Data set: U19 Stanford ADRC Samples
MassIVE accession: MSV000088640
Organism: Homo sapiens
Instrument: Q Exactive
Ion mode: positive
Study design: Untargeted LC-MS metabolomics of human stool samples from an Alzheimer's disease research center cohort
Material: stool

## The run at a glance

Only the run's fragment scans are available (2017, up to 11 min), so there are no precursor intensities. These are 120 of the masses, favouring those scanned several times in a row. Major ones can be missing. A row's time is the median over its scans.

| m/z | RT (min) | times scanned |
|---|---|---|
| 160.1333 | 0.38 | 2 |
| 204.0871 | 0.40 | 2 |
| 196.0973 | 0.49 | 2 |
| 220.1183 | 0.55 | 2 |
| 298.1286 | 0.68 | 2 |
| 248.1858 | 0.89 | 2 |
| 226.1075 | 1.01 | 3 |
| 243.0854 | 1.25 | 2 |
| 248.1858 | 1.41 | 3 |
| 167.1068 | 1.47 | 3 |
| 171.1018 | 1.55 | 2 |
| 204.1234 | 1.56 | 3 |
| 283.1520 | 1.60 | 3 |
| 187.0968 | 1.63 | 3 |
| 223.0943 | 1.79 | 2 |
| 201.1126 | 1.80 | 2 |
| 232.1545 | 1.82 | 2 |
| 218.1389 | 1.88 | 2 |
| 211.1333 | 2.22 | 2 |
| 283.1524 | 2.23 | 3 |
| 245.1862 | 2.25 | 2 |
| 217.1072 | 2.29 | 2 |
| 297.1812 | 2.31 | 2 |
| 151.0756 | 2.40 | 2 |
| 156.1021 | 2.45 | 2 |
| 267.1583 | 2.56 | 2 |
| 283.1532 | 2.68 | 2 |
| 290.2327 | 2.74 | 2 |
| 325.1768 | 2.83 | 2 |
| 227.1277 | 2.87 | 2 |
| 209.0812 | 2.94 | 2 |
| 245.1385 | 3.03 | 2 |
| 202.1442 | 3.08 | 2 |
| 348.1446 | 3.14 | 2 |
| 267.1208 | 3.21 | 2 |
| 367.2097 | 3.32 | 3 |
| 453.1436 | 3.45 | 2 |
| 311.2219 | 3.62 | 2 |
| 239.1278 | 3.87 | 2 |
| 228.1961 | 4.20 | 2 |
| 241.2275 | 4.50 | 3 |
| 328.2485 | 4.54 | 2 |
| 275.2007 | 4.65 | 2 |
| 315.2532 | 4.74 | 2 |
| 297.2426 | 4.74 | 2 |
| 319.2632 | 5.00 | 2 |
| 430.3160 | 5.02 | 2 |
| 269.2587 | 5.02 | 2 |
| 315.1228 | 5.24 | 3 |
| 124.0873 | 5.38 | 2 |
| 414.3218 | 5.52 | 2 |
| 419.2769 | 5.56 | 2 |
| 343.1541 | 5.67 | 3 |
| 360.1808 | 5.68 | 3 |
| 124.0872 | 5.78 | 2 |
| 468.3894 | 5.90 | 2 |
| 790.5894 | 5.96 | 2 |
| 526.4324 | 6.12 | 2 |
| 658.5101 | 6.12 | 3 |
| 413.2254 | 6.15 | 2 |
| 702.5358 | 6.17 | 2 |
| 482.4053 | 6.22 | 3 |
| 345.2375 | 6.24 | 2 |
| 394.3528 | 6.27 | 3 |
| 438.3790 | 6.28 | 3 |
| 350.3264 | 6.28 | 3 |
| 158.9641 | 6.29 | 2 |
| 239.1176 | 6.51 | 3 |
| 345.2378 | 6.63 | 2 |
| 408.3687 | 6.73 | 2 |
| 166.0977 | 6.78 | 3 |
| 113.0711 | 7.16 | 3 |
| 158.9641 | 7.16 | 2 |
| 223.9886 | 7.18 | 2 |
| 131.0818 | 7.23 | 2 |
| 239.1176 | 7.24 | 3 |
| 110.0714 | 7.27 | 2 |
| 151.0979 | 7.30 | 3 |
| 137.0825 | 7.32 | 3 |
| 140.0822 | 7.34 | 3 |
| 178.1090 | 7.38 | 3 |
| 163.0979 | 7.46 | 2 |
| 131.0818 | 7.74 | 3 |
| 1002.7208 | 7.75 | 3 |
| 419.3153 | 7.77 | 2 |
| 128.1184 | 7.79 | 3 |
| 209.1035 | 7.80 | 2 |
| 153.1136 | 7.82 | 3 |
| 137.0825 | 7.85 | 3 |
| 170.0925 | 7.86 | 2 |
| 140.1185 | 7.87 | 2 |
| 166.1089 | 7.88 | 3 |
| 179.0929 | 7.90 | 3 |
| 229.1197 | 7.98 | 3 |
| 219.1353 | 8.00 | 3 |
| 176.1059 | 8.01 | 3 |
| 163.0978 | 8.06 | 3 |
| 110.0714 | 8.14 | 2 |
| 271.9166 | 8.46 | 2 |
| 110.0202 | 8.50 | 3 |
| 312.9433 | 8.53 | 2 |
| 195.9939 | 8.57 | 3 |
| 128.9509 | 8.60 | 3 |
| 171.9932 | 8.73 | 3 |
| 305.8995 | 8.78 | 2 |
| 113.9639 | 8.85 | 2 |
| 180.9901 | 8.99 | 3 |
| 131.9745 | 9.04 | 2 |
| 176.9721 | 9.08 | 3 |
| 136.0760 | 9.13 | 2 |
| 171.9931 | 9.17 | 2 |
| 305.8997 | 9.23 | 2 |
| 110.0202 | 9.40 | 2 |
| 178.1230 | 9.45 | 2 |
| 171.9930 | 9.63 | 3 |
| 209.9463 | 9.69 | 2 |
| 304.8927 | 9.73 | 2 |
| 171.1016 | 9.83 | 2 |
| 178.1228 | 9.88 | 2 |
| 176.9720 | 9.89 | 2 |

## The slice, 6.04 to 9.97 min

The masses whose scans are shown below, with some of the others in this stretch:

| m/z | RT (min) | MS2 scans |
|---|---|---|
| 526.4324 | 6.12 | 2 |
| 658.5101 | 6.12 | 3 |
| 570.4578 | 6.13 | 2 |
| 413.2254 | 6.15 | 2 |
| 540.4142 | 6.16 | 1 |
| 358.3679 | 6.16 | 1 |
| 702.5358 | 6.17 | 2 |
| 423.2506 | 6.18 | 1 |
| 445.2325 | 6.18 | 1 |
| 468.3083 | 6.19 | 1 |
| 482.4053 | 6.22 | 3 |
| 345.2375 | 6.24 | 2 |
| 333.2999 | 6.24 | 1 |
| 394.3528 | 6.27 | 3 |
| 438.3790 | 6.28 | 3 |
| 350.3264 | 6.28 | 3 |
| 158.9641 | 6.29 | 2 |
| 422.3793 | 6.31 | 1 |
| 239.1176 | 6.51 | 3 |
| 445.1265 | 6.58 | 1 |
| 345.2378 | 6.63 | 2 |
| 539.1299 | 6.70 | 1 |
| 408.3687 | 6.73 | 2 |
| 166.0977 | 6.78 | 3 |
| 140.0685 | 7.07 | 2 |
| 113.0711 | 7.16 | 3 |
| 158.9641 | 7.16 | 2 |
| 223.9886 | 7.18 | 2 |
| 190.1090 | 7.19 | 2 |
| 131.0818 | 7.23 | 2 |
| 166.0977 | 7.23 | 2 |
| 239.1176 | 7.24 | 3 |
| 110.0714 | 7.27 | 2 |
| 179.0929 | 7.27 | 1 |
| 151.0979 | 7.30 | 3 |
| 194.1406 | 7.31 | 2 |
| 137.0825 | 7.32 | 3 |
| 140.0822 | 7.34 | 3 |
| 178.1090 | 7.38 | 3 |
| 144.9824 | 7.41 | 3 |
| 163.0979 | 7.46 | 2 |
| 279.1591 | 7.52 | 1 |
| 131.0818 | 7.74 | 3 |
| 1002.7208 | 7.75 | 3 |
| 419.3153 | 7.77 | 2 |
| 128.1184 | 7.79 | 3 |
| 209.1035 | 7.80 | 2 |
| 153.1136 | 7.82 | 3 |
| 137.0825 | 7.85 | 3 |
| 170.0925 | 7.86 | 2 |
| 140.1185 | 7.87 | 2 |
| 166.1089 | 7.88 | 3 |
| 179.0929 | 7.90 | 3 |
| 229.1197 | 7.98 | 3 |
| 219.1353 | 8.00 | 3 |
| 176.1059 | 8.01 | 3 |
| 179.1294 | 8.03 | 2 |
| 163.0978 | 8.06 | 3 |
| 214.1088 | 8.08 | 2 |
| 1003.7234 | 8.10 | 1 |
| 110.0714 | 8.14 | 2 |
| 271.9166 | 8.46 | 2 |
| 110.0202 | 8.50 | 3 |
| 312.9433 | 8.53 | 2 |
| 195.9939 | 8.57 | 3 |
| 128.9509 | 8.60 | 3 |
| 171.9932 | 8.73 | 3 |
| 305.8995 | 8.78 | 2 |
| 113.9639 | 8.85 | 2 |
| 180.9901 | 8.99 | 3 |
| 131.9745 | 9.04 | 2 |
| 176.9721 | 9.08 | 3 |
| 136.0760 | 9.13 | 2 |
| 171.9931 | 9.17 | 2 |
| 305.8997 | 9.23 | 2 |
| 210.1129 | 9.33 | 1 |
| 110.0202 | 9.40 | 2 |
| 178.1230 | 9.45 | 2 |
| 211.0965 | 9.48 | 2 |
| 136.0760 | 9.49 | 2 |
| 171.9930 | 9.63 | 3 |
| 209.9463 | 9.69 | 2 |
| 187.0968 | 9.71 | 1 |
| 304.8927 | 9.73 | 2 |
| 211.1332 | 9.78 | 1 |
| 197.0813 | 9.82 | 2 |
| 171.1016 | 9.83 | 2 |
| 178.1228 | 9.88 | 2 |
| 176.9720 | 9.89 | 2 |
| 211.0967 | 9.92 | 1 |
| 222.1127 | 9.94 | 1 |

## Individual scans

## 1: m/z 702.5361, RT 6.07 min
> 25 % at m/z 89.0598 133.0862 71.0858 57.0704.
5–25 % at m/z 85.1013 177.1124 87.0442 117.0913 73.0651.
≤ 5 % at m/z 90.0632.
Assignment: Likely formula C35H72O12 ([M+NH4]+, ion C35H76NO12+).
Annotated peaks:
- 57.0704: C4H9+
- 71.0858: C5H11+
- 73.0651: C4H9O+
- 85.1013: C6H13+
- 87.0442: C4H7O2+
- 89.0598: C4H9O2+
- 117.0913: C6H13O2+
- 133.0862: C6H13O3+
- 177.1124: C8H17O4+

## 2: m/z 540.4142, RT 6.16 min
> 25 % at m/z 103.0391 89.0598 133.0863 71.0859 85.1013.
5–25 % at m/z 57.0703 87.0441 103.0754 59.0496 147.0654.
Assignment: Fragments with one fitting formula: 147.0654 C6H11O4+, 133.0863 C6H13O3+, 103.0754 C5H11O2+, 103.0391 C4H7O3+, 89.0598 C4H9O2+, 87.0441 C4H7O2+, 85.1013 C6H13+, 71.0859 C5H11+, 59.0496 C3H7O+, 57.0703 C4H9+. Possible markers: 133.0863 (polyethylene glycol unit), 89.0598 (polyethylene glycol unit). No formula scored well. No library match.

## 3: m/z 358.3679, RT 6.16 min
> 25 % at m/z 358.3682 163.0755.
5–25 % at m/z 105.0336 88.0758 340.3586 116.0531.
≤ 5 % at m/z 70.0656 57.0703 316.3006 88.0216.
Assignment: Composition C22H48NO2+; not identified further.

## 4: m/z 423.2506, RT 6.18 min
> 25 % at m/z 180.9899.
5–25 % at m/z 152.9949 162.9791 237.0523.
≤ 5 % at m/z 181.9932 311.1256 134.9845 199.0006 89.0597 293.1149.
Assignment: Likely dibutyl 2-dibutoxyphosphorylbutanedioate, CCCCOC(=O)CC(C(=O)OCCCC)P(=O)(OCCCC)OCCCC (C20H39O7P, [M+H]+).
Annotated peaks:
- 152.9949: C3H6O5P+
- 162.9791: C4H4O5P+
- 180.9899: C4H6O6P+
- 237.0523: C8H14O6P+
- 311.1256: C12H24O7P+
Candidates for C20H39O7P [M+H]+, with the chance of each:
- dibutyl 2-dibutoxyphosphorylbutanedioate, CCCCOC(=O)CC(C(=O)OCCCC)P(=O)(OCCCC)OCCCC 0.75
- something else 0.25

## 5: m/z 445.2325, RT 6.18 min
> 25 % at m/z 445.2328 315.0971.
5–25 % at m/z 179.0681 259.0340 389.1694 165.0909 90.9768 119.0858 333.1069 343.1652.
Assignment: Appears at about the same time as scan 4, and together they fit one molecule, C20H39O7P, as [M+H]+ there and [M+Na]+ here. Tentatively dibutyl 2-dibutoxyphosphorylbutanedioate, CCCCOC(=O)CC(C(=O)OCCCC)P(=O)(OCCCC)OCCCC (C20H39O7P, [M+Na]+).
Annotated peaks:
- 119.0858: C9H11+
- 165.0909: C10H13O2+
- 179.0681: C8H12NaO3+
- 259.0340: C8H13NaO6P+
- 315.0971: C12H21NaO6P+
- 333.1069: C12H23NaO7P+
- 343.1652: C15H29NaO5P+
- 389.1694: C16H31NaO7P+ (loss of C4H8)
- 445.2328: C20H39NaO7P+ (precursor)
Candidates for C20H39O7P [M+Na]+, with the chance of each:
- dibutyl 2-dibutoxyphosphorylbutanedioate, CCCCOC(=O)CC(C(=O)OCCCC)P(=O)(OCCCC)OCCCC 0.50
- CC(C)COC(=O)CC(C(=O)OCC(C)C)P(=O)(OCC(C)C)OCC(C)C (in silico) 0.06
- something else 0.44

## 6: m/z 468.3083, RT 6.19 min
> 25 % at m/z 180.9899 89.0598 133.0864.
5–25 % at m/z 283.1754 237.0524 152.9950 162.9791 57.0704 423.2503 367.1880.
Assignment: Best ion formula, uncertain: C22H47NO7P+. This scan alone may not settle the call.
Annotated peaks:
- 57.0704: C4H9+
- 89.0598: C4H9O2+
- 133.0864: C6H13O3+
- 152.9950: C3H6O5P+
- 162.9791: C4H4O5P+
- 180.9899: C4H6O6P+
- 237.0524: C8H14O6P+
- 367.1880: C16H32O7P+
- 423.2503: C20H40O7P+ (loss of C2H7N)

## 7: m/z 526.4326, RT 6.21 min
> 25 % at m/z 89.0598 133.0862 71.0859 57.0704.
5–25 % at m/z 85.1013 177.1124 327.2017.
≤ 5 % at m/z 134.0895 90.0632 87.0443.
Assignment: Tentatively CCCCCCCCCCCCCOCCOCCOCCOCCOCCOCCOCCO or a related isomer (C27H56O8, [M+NH4]+).
Annotated peaks:
- 57.0704: C4H9+
- 71.0859: C5H11+
- 85.1013: C6H13+
- 327.2017: C14H31O8+

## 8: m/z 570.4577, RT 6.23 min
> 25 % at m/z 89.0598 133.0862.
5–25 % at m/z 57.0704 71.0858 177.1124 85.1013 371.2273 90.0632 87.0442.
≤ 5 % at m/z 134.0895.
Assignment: Tentatively CCCCCCCCCCCCCOCCOCCOCCOCCOCCOCCOCCOCCO or a related isomer (C29H60O9, [M+NH4]+).
Annotated peaks:
- 57.0704: C4H9+
- 71.0858: C5H11+
- 85.1013: C6H13+
- 87.0442: C4H7O2+
- 89.0598: C4H9O2+
- 133.0862: C6H13O3+
- 177.1124: C8H17O4+
- 371.2273: C16H35O9+
Candidates for C29H60O9 [M+NH4]+, with the chance of each:
- CCCCCCCCCCCCCOCCOCCOCCOCCOCCOCCOCCOCCO 0.41
- CC(C)CCCCCCCCCCOCCOCCOCCOCCOCCOCCOCCOCCO 0.10
- something else 0.49

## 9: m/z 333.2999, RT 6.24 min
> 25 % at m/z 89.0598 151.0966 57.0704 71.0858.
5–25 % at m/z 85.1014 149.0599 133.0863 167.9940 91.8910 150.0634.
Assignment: Tentatively 2-[2-(2-tridecoxyethoxy)ethoxy]ethanol, CCCCCCCCCCCCCOCCOCCOCCO or a related isomer (C19H40O4, [M+H]+). Class: Organooxygen compounds.
Annotated peaks:
- 57.0704: C4H9+
- 71.0858: C5H11+
- 85.1014: C6H13+
- 151.0966: C6H15O4+

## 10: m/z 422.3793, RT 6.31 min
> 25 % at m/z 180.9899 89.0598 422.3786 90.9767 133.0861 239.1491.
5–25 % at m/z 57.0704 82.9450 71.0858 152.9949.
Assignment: Fragments with one fitting formula: 133.0861 C6H13O3+, 89.0598 C4H9O2+, 71.0858 C5H11+, 57.0704 C4H9+. Possible markers: 133.0861 (polyethylene glycol unit), 89.0598 (polyethylene glycol unit). No formula scored well. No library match.

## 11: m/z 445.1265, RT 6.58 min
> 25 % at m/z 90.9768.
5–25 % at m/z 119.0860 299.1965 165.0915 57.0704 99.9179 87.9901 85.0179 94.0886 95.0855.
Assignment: Fragments with one fitting formula: 165.0915 C10H13O2+, 119.0860 C9H11+, 95.0855 C7H11+, 57.0704 C4H9+. No formula scored well. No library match.

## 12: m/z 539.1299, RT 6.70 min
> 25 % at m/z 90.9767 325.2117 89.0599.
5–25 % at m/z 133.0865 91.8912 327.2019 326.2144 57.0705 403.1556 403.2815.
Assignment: Fragments with one fitting formula: 133.0865 C6H13O3+, 89.0599 C4H9O2+, 57.0705 C4H9+. Possible markers: 133.0865 (polyethylene glycol unit), 89.0599 (polyethylene glycol unit). No formula scored well. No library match.

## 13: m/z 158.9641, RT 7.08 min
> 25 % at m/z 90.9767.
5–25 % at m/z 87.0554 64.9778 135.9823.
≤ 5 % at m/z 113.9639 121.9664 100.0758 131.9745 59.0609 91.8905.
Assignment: Reads as salt cluster ion. This scan alone may not settle the call.

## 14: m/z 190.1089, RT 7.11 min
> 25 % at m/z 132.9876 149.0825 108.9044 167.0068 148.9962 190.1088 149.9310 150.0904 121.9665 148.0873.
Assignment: Composition C9H12N5+; not identified further. This scan alone may not settle the call. Some main peaks are unassigned, so the spectrum may be mixed.

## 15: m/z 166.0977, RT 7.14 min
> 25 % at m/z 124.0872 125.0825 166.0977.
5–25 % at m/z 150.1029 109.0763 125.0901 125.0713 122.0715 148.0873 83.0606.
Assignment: Likely formula C8H11N3O ([M+H]+, ion C8H12N3O+).
Annotated peaks:
- 83.0606: C4H7N2+ (loss of C4H5NO)
- 109.0763: C6H9N2+ (loss of C2H3NO)
- 122.0715: C6H8N3+ (loss of C2H4O)
- 124.0872: C6H10N3+ (loss of C2H2O)
- 125.0713: C6H9N2O+ (loss of C2H3N)
- 148.0873: C8H10N3+ (loss of H2O)
- 166.0977: C8H12N3O+ (precursor)
Candidates for C8H11N3O [M+H]+, with the chance of each:
- N-(2,5-dimethylpyrimidin-4-yl)acetamide, CC(=O)Nc1nc(C)ncc1C (in silico) 0.09
- CC(=O)Nc1cnc(C)nc1C (in silico) 0.04
- CC(=O)Nc1nc(C)cnc1C (in silico) 0.04
- something else 0.83

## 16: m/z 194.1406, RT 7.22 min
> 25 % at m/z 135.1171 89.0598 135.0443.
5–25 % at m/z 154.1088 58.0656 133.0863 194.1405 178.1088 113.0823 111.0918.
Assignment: Best ion formula, uncertain: C9H16N5+. This ion alone may not settle the call.

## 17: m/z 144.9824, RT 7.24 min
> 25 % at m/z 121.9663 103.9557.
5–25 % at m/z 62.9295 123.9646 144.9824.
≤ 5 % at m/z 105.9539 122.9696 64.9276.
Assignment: Reads as inorganic or metal-containing ion.

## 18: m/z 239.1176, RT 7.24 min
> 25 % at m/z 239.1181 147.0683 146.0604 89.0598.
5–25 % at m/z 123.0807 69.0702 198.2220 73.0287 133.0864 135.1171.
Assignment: Best ion formula, uncertain: C15H15N2O+. This scan alone may not settle the call.

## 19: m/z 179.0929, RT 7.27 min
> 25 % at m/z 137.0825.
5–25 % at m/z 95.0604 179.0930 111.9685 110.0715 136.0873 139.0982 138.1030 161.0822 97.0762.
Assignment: Likely formula C8H10N4O ([M+H]+, ion C8H11N4O+).
Annotated peaks:
- 95.0604: C5H7N2+ (loss of C3H4N2O)
- 97.0762: C5H9N2+ (loss of C3H2N2O)
- 110.0715: C5H8N3+ (loss of C3H3NO)
- 136.0873: C7H10N3+ (loss of HNCO)
- 137.0825: C6H9N4+ (loss of C2H2O)
- 161.0822: C8H9N4+ (loss of H2O)
- 179.0930: C8H11N4O+ (precursor)

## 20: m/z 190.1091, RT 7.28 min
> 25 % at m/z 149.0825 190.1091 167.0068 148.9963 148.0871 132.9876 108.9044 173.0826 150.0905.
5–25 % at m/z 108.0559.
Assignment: Composition C9H12N5+; not identified further. This scan alone may not settle the call.
Annotated peaks:
- 108.0559: C5H6N3+ (loss of C4H6N2)
- 148.0871: C8H10N3+ (loss of CH2N2)
- 149.0825: C7H9N4+ (loss of C2H3N)
- 150.0905: C7H10N4+•
- 173.0826: C9H9N4+ (loss of NH3)
- 190.1091: C9H12N5+ (precursor)

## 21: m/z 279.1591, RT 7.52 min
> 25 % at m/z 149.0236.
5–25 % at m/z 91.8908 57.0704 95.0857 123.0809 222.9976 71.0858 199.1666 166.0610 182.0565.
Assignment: Likely formula C16H22O4 ([M+H]+, ion C16H23O4+).
Annotated peaks:
- 57.0704: C4H9+
- 71.0858: C5H11+
- 95.0857: C7H11+
- 123.0809: C8H11O+
- 149.0236: C8H5O3+

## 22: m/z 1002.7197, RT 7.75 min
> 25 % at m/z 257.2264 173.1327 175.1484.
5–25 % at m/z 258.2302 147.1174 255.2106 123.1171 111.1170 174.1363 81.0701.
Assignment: Best ion formula, uncertain: C65H96NO7+.
Annotated peaks:
- 81.0701: C6H9+
- 111.1170: C8H15+
- 123.1171: C9H15+
- 147.1174: C11H15+
- 173.1327: C13H17+
- 175.1484: C13H19+
- 255.2106: C19H27+
- 257.2264: C19H29+

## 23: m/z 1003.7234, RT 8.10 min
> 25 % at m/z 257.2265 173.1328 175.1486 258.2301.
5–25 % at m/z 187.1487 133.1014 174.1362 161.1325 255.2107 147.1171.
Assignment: Fragments with one fitting formula: 173.1328 C13H17+, 161.1325 C12H17+, 147.1171 C11H15+, 133.1014 C10H13+. No formula scored well. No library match.

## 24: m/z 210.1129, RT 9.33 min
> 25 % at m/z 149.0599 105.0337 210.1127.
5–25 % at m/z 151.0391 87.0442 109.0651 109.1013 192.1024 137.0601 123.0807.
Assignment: Composition C11H16NO3+; not identified further.
Annotated peaks:
- 87.0442: C4H7O2+
- 105.0337: C7H5O+
- 109.0651: C7H9O+
- 109.1013: C8H13+
- 123.0807: C8H11O+ (loss of C3H5NO2)
- 137.0601: C8H9O2+ (loss of C3H7NO)
- 149.0599: C9H9O2+ (loss of C2H7NO)
- 151.0391: C8H7O3+ (loss of C3H9N)
- 192.1024: C11H14NO2+ (loss of H2O)
- 210.1127: C11H16NO3+ (precursor)
Candidates for C11H15NO3 [M+H]+, with the chance of each:
- N,N-bis(2-hydroxyethyl)benzamide, O=C(c1ccccc1)N(CCO)CCO 0.42
- something else 0.58

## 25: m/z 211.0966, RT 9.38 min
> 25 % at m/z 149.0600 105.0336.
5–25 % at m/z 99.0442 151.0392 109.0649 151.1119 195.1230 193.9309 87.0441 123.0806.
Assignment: Likely formula C11H14O4 ([M+H]+, ion C11H15O4+). Class: Benzene and substituted derivatives.
Annotated peaks:
- 87.0441: C4H7O2+
- 99.0442: C5H7O2+
- 105.0336: C7H5O+
- 109.0649: C7H9O+
- 123.0806: C8H11O+ (loss of C3H4O3)
- 149.0600: C9H9O2+ (loss of C2H6O2)
- 151.0392: C8H7O3+ (loss of C3H8O)
Candidates for C11H14O4 [M+H]+, with the chance of each:
- 2-(2-Hydroxyethoxy)ethyl benzoate, O=C(OCCOCCO)c1ccccc1 0.42
- something else 0.58

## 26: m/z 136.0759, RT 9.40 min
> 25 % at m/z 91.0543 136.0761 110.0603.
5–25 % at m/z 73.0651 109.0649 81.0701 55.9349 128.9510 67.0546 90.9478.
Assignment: Composition C8H10NO+; not identified further.
Annotated peaks:
- 67.0546: C5H7+ (loss of C3H3NO)
- 81.0701: C6H9+ (loss of C2HNO)
- 91.0543: C7H7+ (loss of CH3NO)
- 109.0649: C7H9O+ (loss of HCN)
- 110.0603: C6H8NO+ (loss of C2H2)
- 136.0761: C8H10NO+ (precursor)

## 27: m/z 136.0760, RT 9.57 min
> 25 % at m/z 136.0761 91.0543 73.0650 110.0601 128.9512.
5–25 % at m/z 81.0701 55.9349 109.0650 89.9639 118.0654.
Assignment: Composition C8H10NO+; not identified further.
Annotated peaks:
- 81.0701: C6H9+ (loss of C2HNO)
- 91.0543: C7H7+ (loss of CH3NO)
- 109.0650: C7H9O+ (loss of HCN)
- 110.0601: C6H8NO+ (loss of C2H2)
- 118.0654: C8H8N+ (loss of H2O)
- 136.0761: C8H10NO+ (precursor)

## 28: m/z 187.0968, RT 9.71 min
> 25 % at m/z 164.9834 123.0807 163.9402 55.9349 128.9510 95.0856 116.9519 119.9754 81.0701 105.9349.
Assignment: Likely formula C9H14O4 ([M+H]+, ion C9H15O4+). Some main peaks are unassigned, so the spectrum may be mixed.

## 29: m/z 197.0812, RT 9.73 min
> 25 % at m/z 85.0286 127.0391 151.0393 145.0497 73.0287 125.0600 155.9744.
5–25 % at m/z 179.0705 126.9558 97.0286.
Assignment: C10H13O4+ fits the precursor's mass; [M+H]+ of C10H12O4. Structure not assigned.
Annotated peaks:
- 73.0287: C3H5O2+
- 85.0286: C4H5O2+
- 97.0286: C5H5O2+
- 125.0600: C7H9O2+ (loss of C3H4O2)
- 127.0391: C6H7O3+ (loss of C4H6O)
- 145.0497: C6H9O4+ (loss of C4H4)
- 151.0393: C8H7O3+ (loss of C2H6O)
- 179.0705: C10H11O3+ (loss of H2O)

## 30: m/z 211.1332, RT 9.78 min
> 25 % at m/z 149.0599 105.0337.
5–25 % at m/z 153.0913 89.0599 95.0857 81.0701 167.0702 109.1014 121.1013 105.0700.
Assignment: Composition C12H19O3+; not identified further.
Annotated peaks:
- 81.0701: C6H9+
- 95.0857: C7H11+
- 105.0337: C7H5O+
- 105.0700: C8H9+
- 109.1014: C8H13+
- 121.1013: C9H13+ (loss of C3H6O3)
- 149.0599: C9H9O2+
- 153.0913: C9H13O2+ (loss of C3H6O)
- 167.0702: C9H11O3+ (loss of C3H8)

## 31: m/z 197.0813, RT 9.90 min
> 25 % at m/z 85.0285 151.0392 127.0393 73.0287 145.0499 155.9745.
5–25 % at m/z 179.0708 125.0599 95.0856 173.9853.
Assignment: Ion C10H13O4+; neutral C10H12O4, RDBE 5; structure open.
Annotated peaks:
- 73.0287: C3H5O2+
- 85.0285: C4H5O2+
- 95.0856: C7H11+
- 125.0599: C7H9O2+ (loss of C3H4O2)
- 127.0393: C6H7O3+ (loss of C4H6O)
- 145.0499: C6H9O4+ (loss of C4H4)
- 151.0392: C8H7O3+ (loss of C2H6O)
- 179.0708: C10H11O3+ (loss of H2O)

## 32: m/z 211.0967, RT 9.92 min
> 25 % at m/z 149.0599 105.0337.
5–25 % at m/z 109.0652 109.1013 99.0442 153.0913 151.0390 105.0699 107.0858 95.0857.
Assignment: Likely formula C11H14O4 ([M+H]+, ion C11H15O4+).
Annotated peaks:
- 95.0857: C7H11+
- 99.0442: C5H7O2+
- 105.0337: C7H5O+
- 105.0699: C8H9+
- 107.0858: C8H11+
- 109.0652: C7H9O+
- 109.1013: C8H13+
- 149.0599: C9H9O2+ (loss of C2H6O2)
- 151.0390: C8H7O3+ (loss of C3H8O)
- 153.0913: C9H13O2+ (loss of C2H2O2)
Candidates for C11H14O4 [M+H]+, with the chance of each:
- 2-(2-Hydroxyethoxy)ethyl benzoate, O=C(OCCOCCO)c1ccccc1 0.42
- something else 0.58

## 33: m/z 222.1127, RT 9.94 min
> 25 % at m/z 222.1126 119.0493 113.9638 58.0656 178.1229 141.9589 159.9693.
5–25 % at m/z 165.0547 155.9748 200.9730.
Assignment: Composition C12H16NO3+; not identified further.
Annotated peaks:
- 58.0656: C3H8N+
- 119.0493: C8H7O+
- 165.0547: C9H9O3+ (loss of C3H7N)
- 178.1229: C11H16NO+ (loss of CO2)
- 222.1126: C12H16NO3+ (precursor)

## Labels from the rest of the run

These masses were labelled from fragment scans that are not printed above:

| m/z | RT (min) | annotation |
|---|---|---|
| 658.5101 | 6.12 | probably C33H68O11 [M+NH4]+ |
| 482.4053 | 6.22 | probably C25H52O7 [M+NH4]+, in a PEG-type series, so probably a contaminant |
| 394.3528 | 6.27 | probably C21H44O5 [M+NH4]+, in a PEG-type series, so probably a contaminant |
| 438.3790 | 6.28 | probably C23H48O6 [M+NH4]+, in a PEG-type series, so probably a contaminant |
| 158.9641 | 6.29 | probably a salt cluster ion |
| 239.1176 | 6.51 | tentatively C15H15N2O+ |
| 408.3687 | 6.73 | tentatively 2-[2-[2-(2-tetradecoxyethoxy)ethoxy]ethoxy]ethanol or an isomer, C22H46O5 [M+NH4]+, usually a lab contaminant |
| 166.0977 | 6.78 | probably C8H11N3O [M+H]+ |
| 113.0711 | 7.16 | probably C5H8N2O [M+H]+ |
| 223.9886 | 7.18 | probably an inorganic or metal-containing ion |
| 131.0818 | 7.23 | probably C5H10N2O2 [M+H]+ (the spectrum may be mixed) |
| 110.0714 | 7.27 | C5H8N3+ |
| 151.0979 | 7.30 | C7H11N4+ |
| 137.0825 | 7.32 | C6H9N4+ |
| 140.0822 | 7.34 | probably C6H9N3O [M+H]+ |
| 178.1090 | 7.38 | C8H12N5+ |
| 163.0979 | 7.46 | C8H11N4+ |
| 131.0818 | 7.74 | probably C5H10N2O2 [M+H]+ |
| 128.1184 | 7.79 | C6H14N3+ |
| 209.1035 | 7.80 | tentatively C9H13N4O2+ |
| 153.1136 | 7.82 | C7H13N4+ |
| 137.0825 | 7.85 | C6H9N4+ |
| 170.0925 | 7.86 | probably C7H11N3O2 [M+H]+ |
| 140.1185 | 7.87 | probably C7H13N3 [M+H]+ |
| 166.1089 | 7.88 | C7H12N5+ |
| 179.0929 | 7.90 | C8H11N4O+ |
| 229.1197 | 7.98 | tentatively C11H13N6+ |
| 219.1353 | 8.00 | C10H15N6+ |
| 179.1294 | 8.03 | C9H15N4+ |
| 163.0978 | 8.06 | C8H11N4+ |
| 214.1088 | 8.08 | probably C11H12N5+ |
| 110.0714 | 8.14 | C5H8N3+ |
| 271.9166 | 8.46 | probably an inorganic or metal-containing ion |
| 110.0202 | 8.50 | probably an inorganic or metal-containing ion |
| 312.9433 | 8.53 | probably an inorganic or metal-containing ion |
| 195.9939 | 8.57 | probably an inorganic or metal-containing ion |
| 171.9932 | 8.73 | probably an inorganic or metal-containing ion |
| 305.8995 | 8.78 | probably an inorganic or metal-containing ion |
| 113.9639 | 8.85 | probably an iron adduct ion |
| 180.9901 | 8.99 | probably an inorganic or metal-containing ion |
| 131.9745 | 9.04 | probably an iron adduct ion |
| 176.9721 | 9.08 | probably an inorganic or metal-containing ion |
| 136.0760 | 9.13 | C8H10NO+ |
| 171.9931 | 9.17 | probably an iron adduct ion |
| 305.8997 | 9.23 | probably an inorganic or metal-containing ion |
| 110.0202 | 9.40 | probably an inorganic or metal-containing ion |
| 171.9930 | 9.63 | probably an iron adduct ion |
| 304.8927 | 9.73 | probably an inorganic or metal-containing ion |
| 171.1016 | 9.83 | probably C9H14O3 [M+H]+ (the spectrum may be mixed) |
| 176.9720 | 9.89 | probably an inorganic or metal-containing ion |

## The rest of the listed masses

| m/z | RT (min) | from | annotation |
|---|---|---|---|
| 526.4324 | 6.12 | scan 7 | tentatively CCCCCCCCCCCCCOCCOCCOCCOCCOCCOCCOCCO or an isomer, C27H56O8 [M+NH4]+, usually a lab contaminant |
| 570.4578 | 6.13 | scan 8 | tentatively CCCCCCCCCCCCCOCCOCCOCCOCCOCCOCCOCCOCCO or an isomer, C29H60O9 [M+NH4]+, usually a lab contaminant |
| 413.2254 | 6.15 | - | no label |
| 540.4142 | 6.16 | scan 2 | no label |
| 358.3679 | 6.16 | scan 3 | probably C22H48NO2+ |
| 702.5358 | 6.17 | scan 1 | probably C35H72O12 [M+NH4]+ |
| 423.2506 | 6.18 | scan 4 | likely dibutyl 2-dibutoxyphosphorylbutanedioate, C20H39O7P [M+H]+, usually a lab contaminant |
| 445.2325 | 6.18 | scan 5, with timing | probably [M+Na]+ of the molecule that gives 423.2506 (likely dibutyl 2-dibutoxyphosphorylbutanedioate), usually a lab contaminant |
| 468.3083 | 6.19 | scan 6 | tentatively C22H47NO7P+ |
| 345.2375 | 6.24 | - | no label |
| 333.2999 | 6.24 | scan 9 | tentatively 2-[2-(2-tridecoxyethoxy)ethoxy]ethanol or an isomer, C19H40O4 [M+H]+, usually a lab contaminant |
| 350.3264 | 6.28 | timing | probably [M+NH4]+ of the molecule that gives 333.2999 (tentatively 2-[2-(2-tridecoxyethoxy)ethoxy]ethanol or an isomer), usually a lab contaminant |
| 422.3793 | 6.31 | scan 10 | no label |
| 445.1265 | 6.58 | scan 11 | no label |
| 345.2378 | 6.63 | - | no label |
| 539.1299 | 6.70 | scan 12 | no label |
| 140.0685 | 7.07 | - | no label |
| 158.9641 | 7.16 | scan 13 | probably a salt cluster ion |
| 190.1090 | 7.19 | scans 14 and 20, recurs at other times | probably C9H12N5+ (the spectrum may be mixed) (perhaps background, or a peak's tail) |
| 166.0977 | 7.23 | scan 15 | probably C8H11N3O [M+H]+ |
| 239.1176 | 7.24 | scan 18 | tentatively C15H15N2O+ |
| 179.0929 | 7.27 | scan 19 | probably C8H10N4O [M+H]+ |
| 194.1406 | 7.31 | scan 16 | tentatively C9H16N5+ |
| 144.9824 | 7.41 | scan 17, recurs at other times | probably an inorganic or metal-containing ion (perhaps background, or a peak's tail) |
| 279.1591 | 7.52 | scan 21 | probably C16H22O4 [M+H]+ |
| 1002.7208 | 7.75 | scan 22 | tentatively C65H96NO7+ |
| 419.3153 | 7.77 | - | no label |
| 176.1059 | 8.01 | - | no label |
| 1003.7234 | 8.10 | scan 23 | no label |
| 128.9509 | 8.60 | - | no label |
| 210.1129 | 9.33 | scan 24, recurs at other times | C11H16NO3+ (perhaps background, or a peak's tail) |
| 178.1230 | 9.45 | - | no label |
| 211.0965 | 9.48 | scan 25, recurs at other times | probably C11H14O4 [M+H]+ (perhaps background, or a peak's tail) |
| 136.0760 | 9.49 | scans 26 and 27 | C8H10NO+ |
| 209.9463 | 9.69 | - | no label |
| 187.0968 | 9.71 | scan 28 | probably C9H14O4 [M+H]+ (the spectrum may be mixed) |
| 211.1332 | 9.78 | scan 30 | C12H19O3+ |
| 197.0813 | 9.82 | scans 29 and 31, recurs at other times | probably C10H12O4 [M+H]+ (perhaps background, or a peak's tail) |
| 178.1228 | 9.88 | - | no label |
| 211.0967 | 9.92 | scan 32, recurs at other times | probably C11H14O4 [M+H]+ (perhaps background, or a peak's tail) |
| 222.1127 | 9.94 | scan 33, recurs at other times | C12H16NO3+ (perhaps background, or a peak's tail) |

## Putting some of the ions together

- At 6.18 min, 2 masses probably come from one molecule, likely dibutyl 2-dibutoxyphosphorylbutanedioate (C20H39O7P), usually a lab contaminant: 423.2506 [M+H]+ and 445.2325 [M+Na]+.
- At 6.24 min, 2 masses probably come from one molecule, tentatively 2-[2-(2-tridecoxyethoxy)ethoxy]ethanol or an isomer (C19H40O4), usually a lab contaminant: 333.2999 [M+H]+ and 350.3264 [M+NH4]+.